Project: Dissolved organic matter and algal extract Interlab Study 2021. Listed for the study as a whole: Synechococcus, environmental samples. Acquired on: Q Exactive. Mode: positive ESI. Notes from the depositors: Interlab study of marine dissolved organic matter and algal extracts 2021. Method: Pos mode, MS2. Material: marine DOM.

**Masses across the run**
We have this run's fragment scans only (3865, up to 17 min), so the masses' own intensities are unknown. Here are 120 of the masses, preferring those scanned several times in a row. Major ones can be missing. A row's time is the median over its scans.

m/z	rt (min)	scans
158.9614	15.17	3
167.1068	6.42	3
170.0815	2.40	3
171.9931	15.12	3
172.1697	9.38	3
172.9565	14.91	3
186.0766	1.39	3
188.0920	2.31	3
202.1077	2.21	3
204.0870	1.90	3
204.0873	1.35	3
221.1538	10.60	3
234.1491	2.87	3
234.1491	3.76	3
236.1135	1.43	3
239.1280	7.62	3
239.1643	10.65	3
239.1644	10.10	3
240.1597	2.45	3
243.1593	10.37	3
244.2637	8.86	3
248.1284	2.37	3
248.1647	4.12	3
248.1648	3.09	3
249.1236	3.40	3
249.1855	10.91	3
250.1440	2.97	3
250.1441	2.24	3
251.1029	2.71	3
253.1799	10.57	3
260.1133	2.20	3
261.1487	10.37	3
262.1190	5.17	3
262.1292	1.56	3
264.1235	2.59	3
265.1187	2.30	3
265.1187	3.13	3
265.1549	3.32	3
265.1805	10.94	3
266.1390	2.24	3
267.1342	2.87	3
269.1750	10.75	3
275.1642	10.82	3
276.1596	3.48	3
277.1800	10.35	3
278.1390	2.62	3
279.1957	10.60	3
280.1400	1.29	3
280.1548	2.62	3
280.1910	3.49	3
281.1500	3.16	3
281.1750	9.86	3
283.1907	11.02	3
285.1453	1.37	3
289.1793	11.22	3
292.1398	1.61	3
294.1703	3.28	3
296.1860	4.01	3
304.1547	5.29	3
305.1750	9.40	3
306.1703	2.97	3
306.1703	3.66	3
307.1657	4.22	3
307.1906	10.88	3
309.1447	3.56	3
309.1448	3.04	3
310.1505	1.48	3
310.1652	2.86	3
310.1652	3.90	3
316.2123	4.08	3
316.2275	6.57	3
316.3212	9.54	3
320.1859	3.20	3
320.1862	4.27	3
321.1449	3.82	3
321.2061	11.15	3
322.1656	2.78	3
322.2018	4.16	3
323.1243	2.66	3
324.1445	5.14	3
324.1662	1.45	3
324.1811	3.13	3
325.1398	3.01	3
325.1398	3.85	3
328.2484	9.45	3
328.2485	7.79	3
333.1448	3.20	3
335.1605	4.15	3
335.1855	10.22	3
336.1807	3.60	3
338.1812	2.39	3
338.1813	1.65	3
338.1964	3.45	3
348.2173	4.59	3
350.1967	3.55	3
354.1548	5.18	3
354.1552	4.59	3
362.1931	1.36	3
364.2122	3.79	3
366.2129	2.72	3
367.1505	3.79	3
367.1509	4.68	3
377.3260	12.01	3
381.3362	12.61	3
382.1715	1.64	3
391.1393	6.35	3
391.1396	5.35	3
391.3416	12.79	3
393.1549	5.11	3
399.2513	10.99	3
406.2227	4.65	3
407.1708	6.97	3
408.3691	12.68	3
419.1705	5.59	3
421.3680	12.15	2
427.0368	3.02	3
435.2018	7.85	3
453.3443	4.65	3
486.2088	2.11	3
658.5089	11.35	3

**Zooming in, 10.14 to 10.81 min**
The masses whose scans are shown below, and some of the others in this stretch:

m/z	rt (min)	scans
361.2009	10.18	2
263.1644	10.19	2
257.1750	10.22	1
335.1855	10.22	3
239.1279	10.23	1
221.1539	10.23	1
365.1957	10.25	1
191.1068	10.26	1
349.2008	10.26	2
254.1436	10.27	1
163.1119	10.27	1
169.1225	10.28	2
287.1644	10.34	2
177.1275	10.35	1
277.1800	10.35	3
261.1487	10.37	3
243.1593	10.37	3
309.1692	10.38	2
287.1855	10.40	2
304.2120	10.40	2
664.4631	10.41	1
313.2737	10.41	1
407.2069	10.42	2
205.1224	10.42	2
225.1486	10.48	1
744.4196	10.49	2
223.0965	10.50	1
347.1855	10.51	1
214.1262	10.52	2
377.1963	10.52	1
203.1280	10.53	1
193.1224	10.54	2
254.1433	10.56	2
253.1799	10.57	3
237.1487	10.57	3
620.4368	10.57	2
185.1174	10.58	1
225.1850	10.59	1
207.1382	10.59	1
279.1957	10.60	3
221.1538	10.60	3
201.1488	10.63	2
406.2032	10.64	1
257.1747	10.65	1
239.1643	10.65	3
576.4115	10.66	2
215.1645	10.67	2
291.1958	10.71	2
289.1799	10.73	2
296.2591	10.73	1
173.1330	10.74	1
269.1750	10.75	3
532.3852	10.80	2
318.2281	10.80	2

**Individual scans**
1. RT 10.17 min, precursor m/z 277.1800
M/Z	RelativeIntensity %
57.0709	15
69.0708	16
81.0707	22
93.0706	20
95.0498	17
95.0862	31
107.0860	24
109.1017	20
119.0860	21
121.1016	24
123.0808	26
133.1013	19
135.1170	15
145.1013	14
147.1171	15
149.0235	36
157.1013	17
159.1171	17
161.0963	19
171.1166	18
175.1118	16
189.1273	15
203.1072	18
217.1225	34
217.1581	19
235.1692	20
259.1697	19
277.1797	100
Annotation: The ion is C17H25O3+.
Annotated peaks: 57.0709 = C4H9+; 69.0708 = C5H9+; 81.0707 = C6H9+; 93.0706 = C7H9+; 95.0498 = C6H7O+; 95.0862 = C7H11+; 107.0860 = C8H11+; 109.1017 = C8H13+; 119.0860 = C9H11+; 135.1170 = C10H15+; 145.1013 = C11H13+; 147.1171 = C11H15+; 149.0235 = C8H5O3+; 157.1013 = C12H13+; 159.1171 = C12H15+; 161.0963 = C11H13O+; 171.1166 = C13H15+; 175.1118 = C12H15O+; 189.1273 = C13H17O+ loss of C4H8O2; 203.1072 = C13H15O2+ loss of C4H10O; 217.1225 = C14H17O2+ loss of C3H8O; 235.1692 = C15H23O2+ loss of C2H2O; 259.1697 = C17H23O2+ loss of H2O; 277.1797 = C17H25O3+ precursor

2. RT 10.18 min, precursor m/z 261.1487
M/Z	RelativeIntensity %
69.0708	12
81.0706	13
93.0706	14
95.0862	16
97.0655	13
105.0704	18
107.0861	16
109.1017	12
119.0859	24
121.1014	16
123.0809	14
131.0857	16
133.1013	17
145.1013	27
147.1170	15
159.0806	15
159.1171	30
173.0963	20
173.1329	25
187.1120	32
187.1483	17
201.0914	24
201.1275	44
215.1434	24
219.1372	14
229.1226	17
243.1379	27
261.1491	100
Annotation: The ion is C16H21O3+.
Annotated peaks: 69.0708 = C5H9+; 81.0706 = C6H9+; 93.0706 = C7H9+; 95.0862 = C7H11+; 97.0655 = C6H9O+; 105.0704 = C8H9+; 107.0861 = C8H11+; 109.1017 = C8H13+; 119.0859 = C9H11+; 131.0857 = C10H11+; 145.1013 = C11H13+; 147.1170 = C11H15+; 159.0806 = C11H11O+; 159.1171 = C12H15+; 173.0963 = C12H13O+ loss of C4H8O2; 173.1329 = C13H17+ loss of C3H4O3; 187.1120 = C13H15O+ loss of C3H6O2; 187.1483 = C14H19+ loss of C2H2O3; 201.0914 = C13H13O2+ loss of C3H8O; 201.1275 = C14H17O+ loss of C2H4O2; 215.1434 = C15H19O+ loss of CH2O2; 229.1226 = C15H17O2+ loss of CH4O; 243.1379 = C16H19O2+ loss of H2O; 261.1491 = C16H21O3+ precursor

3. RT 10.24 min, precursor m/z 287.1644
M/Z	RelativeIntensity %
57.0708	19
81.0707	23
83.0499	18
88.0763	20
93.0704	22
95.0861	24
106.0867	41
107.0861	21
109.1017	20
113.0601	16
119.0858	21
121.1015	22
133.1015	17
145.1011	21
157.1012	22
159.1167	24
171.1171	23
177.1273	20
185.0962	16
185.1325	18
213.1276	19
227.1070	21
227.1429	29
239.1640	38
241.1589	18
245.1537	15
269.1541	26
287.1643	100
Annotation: The ion is C18H23O3+.
Annotated peaks: 57.0708 = C4H9+; 81.0707 = C6H9+; 83.0499 = C5H7O+; 93.0704 = C7H9+; 95.0861 = C7H11+; 107.0861 = C8H11+; 109.1017 = C8H13+; 113.0601 = C6H9O2+; 119.0858 = C9H11+; 145.1011 = C11H13+; 157.1012 = C12H13+; 159.1167 = C12H15+; 171.1171 = C13H15+; 177.1273 = C12H17O+; 185.0962 = C13H13O+; 185.1325 = C14H17+; 213.1276 = C15H17O+ loss of C3H6O2; 227.1070 = C15H15O2+ loss of C3H8O; 227.1429 = C16H19O+ loss of C2H4O2; 241.1589 = C17H21O+ loss of CH2O2; 245.1537 = C16H21O2+ loss of C2H2O; 269.1541 = C18H21O2+ loss of H2O; 287.1643 = C18H23O3+ precursor

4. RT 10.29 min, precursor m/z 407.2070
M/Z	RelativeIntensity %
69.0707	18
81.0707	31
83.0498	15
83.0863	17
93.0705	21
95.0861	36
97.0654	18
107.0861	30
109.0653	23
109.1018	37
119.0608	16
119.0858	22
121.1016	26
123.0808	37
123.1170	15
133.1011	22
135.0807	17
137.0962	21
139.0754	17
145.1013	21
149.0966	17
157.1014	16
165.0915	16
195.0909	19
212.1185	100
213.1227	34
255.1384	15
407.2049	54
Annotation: Fragments with one fitting formula: 157.1014 C12H13+, 145.1013 C11H13+, 123.1170 C9H15+, 119.0858 C9H11+, 119.0608 C7H7N2+, 109.1018 C8H13+, 107.0861 C8H11+, 97.0654 C6H9O+, 95.0861 C7H11+, 93.0705 C7H9+, 83.0863 C6H11+, 83.0498 C5H7O+, 81.0707 C6H9+, 69.0707 C5H9+.

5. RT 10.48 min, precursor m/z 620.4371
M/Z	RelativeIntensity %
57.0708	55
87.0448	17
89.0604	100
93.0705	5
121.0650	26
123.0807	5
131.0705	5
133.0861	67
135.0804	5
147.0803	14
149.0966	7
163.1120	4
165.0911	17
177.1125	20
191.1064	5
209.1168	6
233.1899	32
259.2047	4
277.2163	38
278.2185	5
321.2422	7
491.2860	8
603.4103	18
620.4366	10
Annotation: Level 3: related to the [M+NH4]+ ion of Nonoxynol-9, CCCCCCCCCc1ccc(OCCOCCOCCOCCOCCOCCOCCOCCOCCO)cc1, with -CH2 (-14.0157 Da). Formula C32H58O10, [M+NH4]+. Suggests one CH2 fewer (demethylated form or lower homolog). The scaffold is a hypothesis.
Annotated peaks: 57.0708 = C4H9+; 87.0448 = C4H7O2+; 89.0604 = C4H9O2+; 93.0705 = C7H9+; 121.0650 = C8H9O+; 131.0705 = C6H11O3+; 135.0804 = C9H11O+; 147.0803 = C10H11O+; 149.0966 = C10H13O+; 163.1120 = C11H15O+; 165.0911 = C10H13O2+; 177.1125 = C8H17O4+; 191.1064 = C12H15O2+; 209.1168 = C12H17O3+; 233.1899 = C16H25O+; 277.2163 = C18H29O2+; 321.2422 = C20H33O3+; 491.2860 = C24H43O10+; 603.4103 = C32H59O10+ loss of NH3; 620.4366 = C32H62NO10+ precursor

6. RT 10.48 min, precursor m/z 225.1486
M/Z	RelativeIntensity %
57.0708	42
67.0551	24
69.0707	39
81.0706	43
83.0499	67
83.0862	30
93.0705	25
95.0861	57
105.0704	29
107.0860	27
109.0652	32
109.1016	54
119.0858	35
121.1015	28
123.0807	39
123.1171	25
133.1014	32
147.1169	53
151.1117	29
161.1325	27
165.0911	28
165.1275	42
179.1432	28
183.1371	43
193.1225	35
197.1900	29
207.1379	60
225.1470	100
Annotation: Best formula C13H20O3 as [M+H]+; not identified further.
Annotated peaks: 57.0708 = C4H9+; 67.0551 = C5H7+; 69.0707 = C5H9+; 81.0706 = C6H9+; 83.0499 = C5H7O+; 83.0862 = C6H11+; 93.0705 = C7H9+; 95.0861 = C7H11+; 105.0704 = C8H9+; 107.0860 = C8H11+; 109.0652 = C7H9O+; 109.1016 = C8H13+; 119.0858 = C9H11+; 123.1171 = C9H15+; 147.1169 = C11H15+ loss of C2H6O3; 151.1117 = C10H15O+ loss of C3H6O2; 161.1325 = C12H17+ loss of CH2O2 + H2O; 165.0911 = C10H13O2+ loss of C3H8O; 165.1275 = C11H17O+ loss of C2H4O2; 179.1432 = C12H19O+ loss of CH2O2; 193.1225 = C12H17O2+ loss of CH4O; 207.1379 = C13H19O2+ loss of H2O; 225.1470 = C13H21O3+ precursor

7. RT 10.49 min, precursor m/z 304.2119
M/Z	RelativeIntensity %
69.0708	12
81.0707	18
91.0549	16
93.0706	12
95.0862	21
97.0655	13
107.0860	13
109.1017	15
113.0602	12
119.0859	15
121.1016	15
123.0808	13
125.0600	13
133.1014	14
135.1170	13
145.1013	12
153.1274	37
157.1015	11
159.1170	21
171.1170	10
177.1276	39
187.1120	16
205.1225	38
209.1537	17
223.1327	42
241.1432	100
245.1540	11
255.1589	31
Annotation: Likely formula C15H26O5 ([M+NH4]+, ion C15H30NO5+).
Annotated peaks: 69.0708 = C5H9+; 81.0707 = C6H9+; 91.0549 = C7H7+; 93.0706 = C7H9+; 95.0862 = C7H11+; 97.0655 = C6H9O+; 107.0860 = C8H11+; 109.1017 = C8H13+; 113.0602 = C6H9O2+; 119.0859 = C9H11+; 125.0600 = C7H9O2+; 135.1170 = C10H15+; 145.1013 = C11H13+; 153.1274 = C10H17O+; 157.1015 = C12H13+; 159.1170 = C12H15+; 171.1170 = C13H15+; 177.1276 = C12H17O+; 187.1120 = C13H15O+; 205.1225 = C13H17O2+; 209.1537 = C13H21O2+; 223.1327 = C13H19O3+; 241.1432 = C13H21O4+; 255.1589 = C14H23O4+

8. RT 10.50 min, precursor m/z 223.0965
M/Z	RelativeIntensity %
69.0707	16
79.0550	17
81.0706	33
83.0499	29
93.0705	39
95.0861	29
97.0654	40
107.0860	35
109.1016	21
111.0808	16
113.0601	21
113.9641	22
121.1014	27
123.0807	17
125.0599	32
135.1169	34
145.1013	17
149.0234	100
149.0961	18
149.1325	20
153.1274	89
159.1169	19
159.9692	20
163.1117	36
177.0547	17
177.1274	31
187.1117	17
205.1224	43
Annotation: Tentatively Diethyl phthalate, CCOC(=O)c1ccccc1C(=O)OCC or a related isomer (C12H14O4, [M+H]+).
Annotated peaks: 69.0707 = C5H9+; 79.0550 = C6H7+; 81.0706 = C6H9+; 83.0499 = C5H7O+; 93.0705 = C7H9+; 95.0861 = C7H11+; 97.0654 = C6H9O+; 107.0860 = C8H11+; 109.1016 = C8H13+; 111.0808 = C7H11O+; 113.0601 = C6H9O2+; 125.0599 = C7H9O2+ loss of C5H6O2; 135.1169 = C10H15+ loss of C2O4; 145.1013 = C11H13+ loss of CH2O4; 149.0234 = C8H5O3+ loss of C4H10O; 149.0961 = C10H13O+ loss of C2H2O3; 177.0547 = C10H9O3+ loss of C2H6O
Ranked candidates for C12H14O4 [M+H]+: Diethyl phthalate, CCOC(=O)c1ccccc1C(=O)OCC, p=0.13; none of these, p=0.87

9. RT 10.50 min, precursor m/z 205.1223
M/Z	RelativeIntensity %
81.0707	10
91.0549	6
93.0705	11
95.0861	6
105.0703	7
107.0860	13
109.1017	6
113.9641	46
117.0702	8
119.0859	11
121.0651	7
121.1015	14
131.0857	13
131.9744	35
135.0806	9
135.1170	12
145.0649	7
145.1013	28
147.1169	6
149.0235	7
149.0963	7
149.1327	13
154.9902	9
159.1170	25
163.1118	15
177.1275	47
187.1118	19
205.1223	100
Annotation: The ion is C13H17O2+.
Annotated peaks: 81.0707 = C6H9+; 91.0549 = C7H7+; 93.0705 = C7H9+; 95.0861 = C7H11+; 105.0703 = C8H9+; 107.0860 = C8H11+ loss of C5H6O2; 109.1017 = C8H13+ loss of C5H4O2; 117.0702 = C9H9+ loss of C4H8O2; 119.0859 = C9H11+ loss of C4H6O2; 121.0651 = C8H9O+ loss of C5H8O; 131.0857 = C10H11+ loss of C3H6O2; 135.0806 = C9H11O+ loss of C4H6O; 135.1170 = C10H15+ loss of C3H2O2; 145.0649 = C10H9O+ loss of C3H8O; 145.1013 = C11H13+ loss of C2H4O2; 147.1169 = C11H15+ loss of C2H2O2; 149.0963 = C10H13O+ loss of C3H4O; 149.1327 = C11H17+ loss of C2O2; 159.1170 = C12H15+ loss of CH2O2; 163.1118 = C11H15O+ loss of C2H2O; 177.1275 = C12H17O+ loss of CO; 187.1118 = C13H15O+ loss of H2O; 205.1223 = C13H17O2+ precursor

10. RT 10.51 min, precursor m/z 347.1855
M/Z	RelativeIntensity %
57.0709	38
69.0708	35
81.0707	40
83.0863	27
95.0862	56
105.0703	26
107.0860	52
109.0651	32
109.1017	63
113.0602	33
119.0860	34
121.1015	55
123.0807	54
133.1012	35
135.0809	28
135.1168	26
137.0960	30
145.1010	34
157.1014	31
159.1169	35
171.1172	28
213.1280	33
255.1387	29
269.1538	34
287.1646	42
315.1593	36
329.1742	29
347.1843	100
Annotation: The ion is C20H27O5+.
Annotated peaks: 57.0709 = C4H9+; 69.0708 = C5H9+; 81.0707 = C6H9+; 83.0863 = C6H11+; 95.0862 = C7H11+; 105.0703 = C8H9+; 107.0860 = C8H11+; 109.0651 = C7H9O+; 109.1017 = C8H13+; 113.0602 = C6H9O2+; 119.0860 = C9H11+; 135.0809 = C9H11O+; 135.1168 = C10H15+; 137.0960 = C9H13O+; 145.1010 = C11H13+; 157.1014 = C12H13+; 159.1169 = C12H15+; 171.1172 = C13H15+; 213.1280 = C15H17O+; 255.1387 = C17H19O2+ loss of C3H8O3; 269.1538 = C18H21O2+ loss of C2H6O3; 287.1646 = C18H23O3+ loss of C2H4O2; 315.1593 = C19H23O4+ loss of CH4O; 329.1742 = C20H25O4+ loss of H2O; 347.1843 = C20H27O5+ precursor

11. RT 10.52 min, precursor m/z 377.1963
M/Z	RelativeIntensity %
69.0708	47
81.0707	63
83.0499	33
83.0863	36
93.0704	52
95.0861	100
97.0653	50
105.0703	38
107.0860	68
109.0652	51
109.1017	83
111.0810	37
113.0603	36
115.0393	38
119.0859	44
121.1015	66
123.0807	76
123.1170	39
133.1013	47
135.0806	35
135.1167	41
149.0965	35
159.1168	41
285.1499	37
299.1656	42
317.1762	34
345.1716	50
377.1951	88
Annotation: Likely formula C21H28O6 ([M+H]+, ion C21H29O6+).
Annotated peaks: 69.0708 = C5H9+; 81.0707 = C6H9+; 83.0499 = C5H7O+; 83.0863 = C6H11+; 93.0704 = C7H9+; 95.0861 = C7H11+; 97.0653 = C6H9O+; 105.0703 = C8H9+; 107.0860 = C8H11+; 109.0652 = C7H9O+; 109.1017 = C8H13+; 111.0810 = C7H11O+; 113.0603 = C6H9O2+; 115.0393 = C5H7O3+; 119.0859 = C9H11+; 123.1170 = C9H15+; 135.0806 = C9H11O+; 135.1167 = C10H15+; 149.0965 = C10H13O+; 159.1168 = C12H15+; 285.1499 = C18H21O3+ loss of C3H8O3; 299.1656 = C19H23O3+ loss of C2H6O3; 317.1762 = C19H25O4+ loss of C2H4O2; 345.1716 = C20H25O5+ loss of CH4O; 377.1951 = C21H29O6+ precursor

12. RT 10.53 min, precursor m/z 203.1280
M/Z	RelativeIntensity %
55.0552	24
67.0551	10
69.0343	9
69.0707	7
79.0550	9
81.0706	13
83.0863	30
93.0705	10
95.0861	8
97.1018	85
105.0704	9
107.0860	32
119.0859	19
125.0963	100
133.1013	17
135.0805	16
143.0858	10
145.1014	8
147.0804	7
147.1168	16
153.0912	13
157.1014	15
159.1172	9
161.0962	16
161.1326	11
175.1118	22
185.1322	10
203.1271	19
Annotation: The ion is C10H19O4+.
Annotated peaks: 55.0552 = C4H7+; 67.0551 = C5H7+; 69.0343 = C4H5O+; 69.0707 = C5H9+; 79.0550 = C6H7+; 81.0706 = C6H9+; 83.0863 = C6H11+; 93.0705 = C7H9+; 95.0861 = C7H11+; 97.1018 = C7H13+; 105.0704 = C8H9+; 107.0860 = C8H11+; 119.0859 = C9H11+; 125.0963 = C8H13O+ loss of C2H6O3; 135.0805 = C9H11O+; 153.0912 = C9H13O2+; 203.1271 = C10H19O4+ precursor

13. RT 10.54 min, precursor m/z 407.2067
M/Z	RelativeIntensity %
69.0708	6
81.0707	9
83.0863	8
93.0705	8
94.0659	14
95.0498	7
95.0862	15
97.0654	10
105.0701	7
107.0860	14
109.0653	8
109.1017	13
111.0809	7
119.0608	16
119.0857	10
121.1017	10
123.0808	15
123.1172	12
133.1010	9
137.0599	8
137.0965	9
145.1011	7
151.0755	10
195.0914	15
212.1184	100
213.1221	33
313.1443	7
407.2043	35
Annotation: Best ion formula, uncertain: C22H31O7+. This spectrum alone may not be enough to confirm it.

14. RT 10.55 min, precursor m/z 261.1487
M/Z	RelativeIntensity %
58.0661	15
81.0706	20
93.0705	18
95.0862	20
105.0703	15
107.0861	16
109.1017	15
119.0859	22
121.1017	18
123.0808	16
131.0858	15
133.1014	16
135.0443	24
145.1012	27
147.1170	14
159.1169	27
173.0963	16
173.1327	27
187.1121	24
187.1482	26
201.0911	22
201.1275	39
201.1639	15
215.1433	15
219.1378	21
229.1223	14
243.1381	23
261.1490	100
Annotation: The ion is C16H21O3+.
Annotated peaks: 81.0706 = C6H9+; 93.0705 = C7H9+; 95.0862 = C7H11+; 105.0703 = C8H9+; 107.0861 = C8H11+; 109.1017 = C8H13+; 119.0859 = C9H11+; 131.0858 = C10H11+; 135.0443 = C8H7O2+; 145.1012 = C11H13+; 147.1170 = C11H15+; 159.1169 = C12H15+; 173.0963 = C12H13O+ loss of C4H8O2; 173.1327 = C13H17+ loss of C3H4O3; 187.1121 = C13H15O+ loss of C3H6O2; 187.1482 = C14H19+ loss of C2H2O3; 201.0911 = C13H13O2+ loss of C3H8O; 201.1275 = C14H17O+ loss of C2H4O2; 215.1433 = C15H19O+ loss of CH2O2; 219.1378 = C14H19O2+ loss of C2H2O; 229.1223 = C15H17O2+ loss of CH4O; 243.1381 = C16H19O2+ loss of H2O; 261.1490 = C16H21O3+ precursor

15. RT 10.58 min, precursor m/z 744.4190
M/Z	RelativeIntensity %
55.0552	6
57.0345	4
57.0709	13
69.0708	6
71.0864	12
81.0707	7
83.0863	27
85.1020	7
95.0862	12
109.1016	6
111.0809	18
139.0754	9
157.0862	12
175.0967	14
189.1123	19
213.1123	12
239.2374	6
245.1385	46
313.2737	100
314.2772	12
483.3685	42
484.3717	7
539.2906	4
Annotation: Likely formula C34H62O14S ([M+NH4]+, ion C34H66NO14S+). Class: Glycerolipids.
Annotated peaks: 55.0552 = C4H7+; 57.0345 = C3H5O+; 57.0709 = C4H9+; 69.0708 = C5H9+; 71.0864 = C5H11+; 81.0707 = C6H9+; 83.0863 = C6H11+; 85.1020 = C6H13+; 95.0862 = C7H11+; 109.1016 = C8H13+; 111.0809 = C7H11O+; 139.0754 = C8H11O2+; 157.0862 = C8H13O3+; 175.0967 = C8H15O4+; 189.1123 = C9H17O4+; 213.1123 = C11H17O4+; 239.2374 = C16H31O+; 245.1385 = C12H21O5+; 313.2737 = C19H37O3+; 539.2906 = C25H47O10S+

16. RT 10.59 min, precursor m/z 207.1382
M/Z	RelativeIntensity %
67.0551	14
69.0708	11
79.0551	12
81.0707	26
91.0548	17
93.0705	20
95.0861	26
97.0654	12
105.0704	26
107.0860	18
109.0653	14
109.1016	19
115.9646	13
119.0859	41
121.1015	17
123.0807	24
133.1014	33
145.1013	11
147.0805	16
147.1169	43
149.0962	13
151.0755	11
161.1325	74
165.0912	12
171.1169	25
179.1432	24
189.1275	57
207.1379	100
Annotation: The ion is C13H19O2+.
Annotated peaks: 67.0551 = C5H7+; 69.0708 = C5H9+; 79.0551 = C6H7+; 81.0707 = C6H9+; 91.0548 = C7H7+; 93.0705 = C7H9+; 95.0861 = C7H11+; 97.0654 = C6H9O+; 105.0704 = C8H9+; 107.0860 = C8H11+; 109.0653 = C7H9O+ loss of C6H10O; 109.1016 = C8H13+ loss of C5H6O2; 119.0859 = C9H11+ loss of C4H8O2; 145.1013 = C11H13+ loss of C2H6O2; 147.0805 = C10H11O+ loss of C3H8O; 147.1169 = C11H15+ loss of C2H4O2; 149.0962 = C10H13O+ loss of C3H6O; 151.0755 = C9H11O2+ loss of C4H8; 161.1325 = C12H17+ loss of CH2O2; 165.0912 = C10H13O2+ loss of C3H6; 171.1169 = C13H15+ loss of 2 H2O; 179.1432 = C12H19O+ loss of CO; 189.1275 = C13H17O+ loss of H2O; 207.1379 = C13H19O2+ precursor

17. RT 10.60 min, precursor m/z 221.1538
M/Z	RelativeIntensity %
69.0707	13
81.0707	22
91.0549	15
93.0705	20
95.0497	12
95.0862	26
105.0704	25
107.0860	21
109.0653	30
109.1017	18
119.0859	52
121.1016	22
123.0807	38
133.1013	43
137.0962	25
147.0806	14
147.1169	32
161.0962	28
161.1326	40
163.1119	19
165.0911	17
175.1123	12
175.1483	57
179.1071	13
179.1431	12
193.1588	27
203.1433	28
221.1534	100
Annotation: The ion is C14H21O2+.
Annotated peaks: 69.0707 = C5H9+; 81.0707 = C6H9+; 91.0549 = C7H7+; 93.0705 = C7H9+; 95.0497 = C6H7O+; 95.0862 = C7H11+; 105.0704 = C8H9+; 107.0860 = C8H11+; 109.0653 = C7H9O+; 109.1017 = C8H13+; 119.0859 = C9H11+; 137.0962 = C9H13O+ loss of C5H8O; 147.0806 = C10H11O+ loss of C4H10O; 147.1169 = C11H15+ loss of C3H6O2; 161.0962 = C11H13O+ loss of C3H8O; 161.1326 = C12H17+ loss of C2H4O2; 163.1119 = C11H15O+ loss of C3H6O; 165.0911 = C10H13O2+ loss of C4H8; 175.1123 = C12H15O+ loss of C2H6O; 175.1483 = C13H19+ loss of CH2O2; 179.1071 = C11H15O2+ loss of C3H6; 179.1431 = C12H19O+ loss of C2H2O; 193.1588 = C13H21O+ loss of CO; 203.1433 = C14H19O+ loss of H2O; 221.1534 = C14H21O2+ precursor

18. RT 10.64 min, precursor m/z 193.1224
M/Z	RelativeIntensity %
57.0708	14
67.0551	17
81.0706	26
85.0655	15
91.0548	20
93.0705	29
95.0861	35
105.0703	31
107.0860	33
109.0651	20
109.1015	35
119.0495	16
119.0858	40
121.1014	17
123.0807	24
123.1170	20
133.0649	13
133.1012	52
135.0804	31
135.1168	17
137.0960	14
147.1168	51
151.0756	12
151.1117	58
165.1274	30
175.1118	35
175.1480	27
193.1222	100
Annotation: The ion is C12H17O2+.
Annotated peaks: 57.0708 = C4H9+; 67.0551 = C5H7+; 81.0706 = C6H9+; 85.0655 = C5H9O+; 91.0548 = C7H7+; 93.0705 = C7H9+; 95.0861 = C7H11+ loss of C5H6O2; 105.0703 = C8H9+ loss of C4H8O2; 107.0860 = C8H11+ loss of C4H6O2; 109.0651 = C7H9O+ loss of C5H8O; 109.1015 = C8H13+ loss of C4H4O2; 119.0495 = C8H7O+ loss of C4H10O; 119.0858 = C9H11+ loss of C3H6O2; 123.1170 = C9H15+ loss of C3H2O2; 133.0649 = C9H9O+ loss of C3H8O; 135.0804 = C9H11O+ loss of C3H6O; 135.1168 = C10H15+ loss of C2H2O2; 137.0960 = C9H13O+ loss of C3H4O; 147.1168 = C11H15+ loss of CH2O2; 151.0756 = C9H11O2+ loss of C3H6; 151.1117 = C10H15O+ loss of C2H2O; 165.1274 = C11H17O+ loss of CO; 175.1118 = C12H15O+ loss of H2O; 193.1222 = C12H17O2+ precursor

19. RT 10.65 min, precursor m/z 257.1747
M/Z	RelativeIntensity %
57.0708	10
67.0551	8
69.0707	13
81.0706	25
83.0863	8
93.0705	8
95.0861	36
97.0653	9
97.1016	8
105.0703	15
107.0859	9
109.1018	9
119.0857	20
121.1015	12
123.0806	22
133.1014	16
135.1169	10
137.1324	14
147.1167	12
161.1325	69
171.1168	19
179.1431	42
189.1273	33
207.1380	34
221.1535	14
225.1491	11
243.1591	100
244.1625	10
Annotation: Tentatively the lipid FA 13:2;O2 methyl ester (C14H24O4, [M+H]+).
Annotated peaks: 57.0708 = C4H9+; 67.0551 = C5H7+; 69.0707 = C5H9+; 81.0706 = C6H9+; 83.0863 = C6H11+; 93.0705 = C7H9+; 95.0861 = C7H11+; 97.0653 = C6H9O+; 97.1016 = C7H13+; 105.0703 = C8H9+; 107.0859 = C8H11+; 109.1018 = C8H13+; 119.0857 = C9H11+; 135.1169 = C10H15+; 137.1324 = C10H17+; 147.1167 = C11H15+; 161.1325 = C12H17+; 171.1168 = C13H15+; 179.1431 = C12H19O+ loss of C2H6O3; 189.1273 = C13H17O+; 207.1380 = C13H19O2+; 221.1535 = C14H21O2+ loss of 2 H2O; 225.1491 = C13H21O3+ loss of CH4O; 243.1591 = C13H23O4+ loss of CH2

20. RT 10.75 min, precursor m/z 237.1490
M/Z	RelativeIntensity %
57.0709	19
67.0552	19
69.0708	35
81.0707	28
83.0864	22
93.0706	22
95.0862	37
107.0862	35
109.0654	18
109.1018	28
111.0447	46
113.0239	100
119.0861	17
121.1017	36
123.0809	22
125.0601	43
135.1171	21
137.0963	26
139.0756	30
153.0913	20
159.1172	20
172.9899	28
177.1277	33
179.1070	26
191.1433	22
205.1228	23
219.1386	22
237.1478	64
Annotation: The ion is C14H21O3+.
Annotated peaks: 57.0709 = C4H9+; 67.0552 = C5H7+; 69.0708 = C5H9+; 81.0707 = C6H9+; 83.0864 = C6H11+; 93.0706 = C7H9+; 95.0862 = C7H11+; 107.0862 = C8H11+; 109.0654 = C7H9O+; 109.1018 = C8H13+; 111.0447 = C6H7O2+; 113.0239 = C5H5O3+; 119.0861 = C9H11+; 125.0601 = C7H9O2+; 135.1171 = C10H15+; 137.0963 = C9H13O+; 139.0756 = C8H11O2+ loss of C6H10O; 153.0913 = C9H13O2+ loss of C5H8O; 159.1172 = C12H15+ loss of C2H6O3; 177.1277 = C12H17O+ loss of C2H4O2; 179.1070 = C11H15O2+ loss of C3H6O; 191.1433 = C13H19O+ loss of CH2O2; 205.1228 = C13H17O2+ loss of CH4O; 219.1386 = C14H19O2+ loss of H2O; 237.1478 = C14H21O3+ precursor

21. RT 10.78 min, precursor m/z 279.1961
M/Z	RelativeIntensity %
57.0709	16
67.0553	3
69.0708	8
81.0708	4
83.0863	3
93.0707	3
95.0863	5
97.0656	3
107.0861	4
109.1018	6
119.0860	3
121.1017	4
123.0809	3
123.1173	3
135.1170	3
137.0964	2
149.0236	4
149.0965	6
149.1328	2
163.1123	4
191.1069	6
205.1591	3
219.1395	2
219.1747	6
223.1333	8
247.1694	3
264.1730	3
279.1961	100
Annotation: The ion is C17H27O3+.
Annotated peaks: 57.0709 = C4H9+; 67.0553 = C5H7+; 69.0708 = C5H9+; 81.0708 = C6H9+; 83.0863 = C6H11+; 93.0707 = C7H9+; 95.0863 = C7H11+; 97.0656 = C6H9O+; 107.0861 = C8H11+; 109.1018 = C8H13+; 119.0860 = C9H11+; 123.1173 = C9H15+; 135.1170 = C10H15+; 137.0964 = C9H13O+; 149.0965 = C10H13O+; 149.1328 = C11H17+; 163.1123 = C11H15O+; 191.1069 = C12H15O2+ loss of C5H12O; 205.1591 = C14H21O+ loss of C3H6O2; 219.1395 = C14H19O2+ loss of C3H8O; 219.1747 = C15H23O+ loss of C2H4O2; 223.1333 = C13H19O3+ loss of C4H8; 247.1694 = C16H23O2+ loss of CH4O; 264.1730 = C16H24O3+•; 279.1961 = C17H27O3+ precursor

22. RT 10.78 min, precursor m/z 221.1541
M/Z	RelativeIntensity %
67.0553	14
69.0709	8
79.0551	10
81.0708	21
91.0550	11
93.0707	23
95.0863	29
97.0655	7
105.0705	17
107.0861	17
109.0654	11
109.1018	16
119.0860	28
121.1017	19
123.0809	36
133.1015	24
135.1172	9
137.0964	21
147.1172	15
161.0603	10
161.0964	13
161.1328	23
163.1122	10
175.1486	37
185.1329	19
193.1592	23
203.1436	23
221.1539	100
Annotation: Comes out with scan 19, and the two masses fit one molecule, C14H24O4, as [M+H]+ there and [M+H-2H2O]+ here. That would make the ion C14H21O2+.
Annotated peaks: 67.0553 = C5H7+; 69.0709 = C5H9+; 79.0551 = C6H7+; 81.0708 = C6H9+; 91.0550 = C7H7+; 93.0707 = C7H9+; 95.0863 = C7H11+; 97.0655 = C6H9O+; 105.0705 = C8H9+; 107.0861 = C8H11+; 109.0654 = C7H9O+; 109.1018 = C8H13+; 119.0860 = C9H11+; 135.1172 = C10H15+ loss of C4H6O2; 137.0964 = C9H13O+ loss of C5H8O; 147.1172 = C11H15+ loss of C3H6O2; 161.0964 = C11H13O+ loss of C3H8O; 161.1328 = C12H17+ loss of C2H4O2; 163.1122 = C11H15O+ loss of C3H6O; 175.1486 = C13H19+ loss of CH2O2; 185.1329 = C14H17+ loss of 2 H2O; 193.1592 = C13H21O+ loss of CO; 203.1436 = C14H19O+ loss of H2O; 221.1539 = C14H21O2+ precursor

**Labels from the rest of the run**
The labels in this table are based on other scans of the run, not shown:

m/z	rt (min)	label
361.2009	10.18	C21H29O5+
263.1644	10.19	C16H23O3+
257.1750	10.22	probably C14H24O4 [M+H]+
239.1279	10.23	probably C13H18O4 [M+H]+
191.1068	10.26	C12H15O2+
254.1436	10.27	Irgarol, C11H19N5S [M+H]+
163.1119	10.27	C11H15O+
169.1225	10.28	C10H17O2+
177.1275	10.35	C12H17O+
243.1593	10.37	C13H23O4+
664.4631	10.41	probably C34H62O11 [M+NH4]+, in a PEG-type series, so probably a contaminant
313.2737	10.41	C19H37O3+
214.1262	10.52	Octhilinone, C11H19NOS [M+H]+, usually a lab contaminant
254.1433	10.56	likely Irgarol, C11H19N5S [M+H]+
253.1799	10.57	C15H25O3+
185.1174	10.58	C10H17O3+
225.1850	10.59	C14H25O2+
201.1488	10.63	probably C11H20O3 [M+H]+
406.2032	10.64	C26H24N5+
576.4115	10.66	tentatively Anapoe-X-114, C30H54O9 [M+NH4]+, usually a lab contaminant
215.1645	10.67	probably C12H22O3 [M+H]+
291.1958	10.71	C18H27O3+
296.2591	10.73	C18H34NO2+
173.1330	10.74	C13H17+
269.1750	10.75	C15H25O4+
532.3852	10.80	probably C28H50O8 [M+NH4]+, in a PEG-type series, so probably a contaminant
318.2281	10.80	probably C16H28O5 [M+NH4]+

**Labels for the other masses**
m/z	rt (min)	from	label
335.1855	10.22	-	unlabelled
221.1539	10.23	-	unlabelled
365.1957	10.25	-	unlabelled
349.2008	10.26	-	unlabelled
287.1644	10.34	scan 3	C18H23O3+
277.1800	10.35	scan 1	C17H25O3+
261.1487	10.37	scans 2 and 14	C16H21O3+
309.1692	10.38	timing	probably [M+Na]+ of the molecule that gives 304.2120 (C15H26O5)
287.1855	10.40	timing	probably [M+H]+ of the molecule that gives 304.2120 (C15H26O5)
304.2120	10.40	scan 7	probably C15H26O5 [M+NH4]+
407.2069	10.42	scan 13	tentatively C22H31O7+
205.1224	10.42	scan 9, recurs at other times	C13H17O2+ (perhaps background, or a peak's tail)
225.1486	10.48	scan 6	probably C13H20O3 [M+H]+
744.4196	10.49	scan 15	probably C34H62O14S [M+NH4]+
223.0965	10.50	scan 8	tentatively Diethyl phthalate or an isomer, C12H14O4 [M+H]+, usually a lab contaminant
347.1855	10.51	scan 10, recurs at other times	C20H27O5+ (perhaps background, or a peak's tail)
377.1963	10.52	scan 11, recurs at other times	probably C21H28O6 [M+H]+ (perhaps background, or a peak's tail)
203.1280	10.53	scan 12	C10H19O4+
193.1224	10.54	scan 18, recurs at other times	C12H17O2+ (perhaps background, or a peak's tail)
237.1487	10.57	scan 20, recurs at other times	C14H21O3+ (perhaps background, or a peak's tail)
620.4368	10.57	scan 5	probably C32H58O10 [M+NH4]+, in a PEG-type series, so probably a contaminant
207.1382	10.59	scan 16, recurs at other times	C13H19O2+ (perhaps background, or a peak's tail)
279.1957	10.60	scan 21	C17H27O3+
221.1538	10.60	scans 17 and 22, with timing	probably [M+H-2H2O]+ of the molecule that gives 257.1747 (tentatively FA 13:2;O2 methyl ester)
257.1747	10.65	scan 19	tentatively FA 13:2;O2 methyl ester, C14H24O4 [M+H]+
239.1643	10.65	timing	probably [M+H-H2O]+ of the molecule that gives 257.1747 (tentatively FA 13:2;O2 methyl ester)
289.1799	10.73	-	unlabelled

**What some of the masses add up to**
- At 10.40 min, 3 masses probably come from one molecule, C15H26O5: 304.2120 [M+NH4]+, 287.1855 [M+H]+ and 309.1692 [M+Na]+.
- At 10.65 min, 3 masses probably come from one molecule, tentatively FA 13:2;O2 methyl ester (C14H24O4): 257.1747 [M+H]+, 239.1643 [M+H-H2O]+ and 221.1538 [M+H-2H2O]+.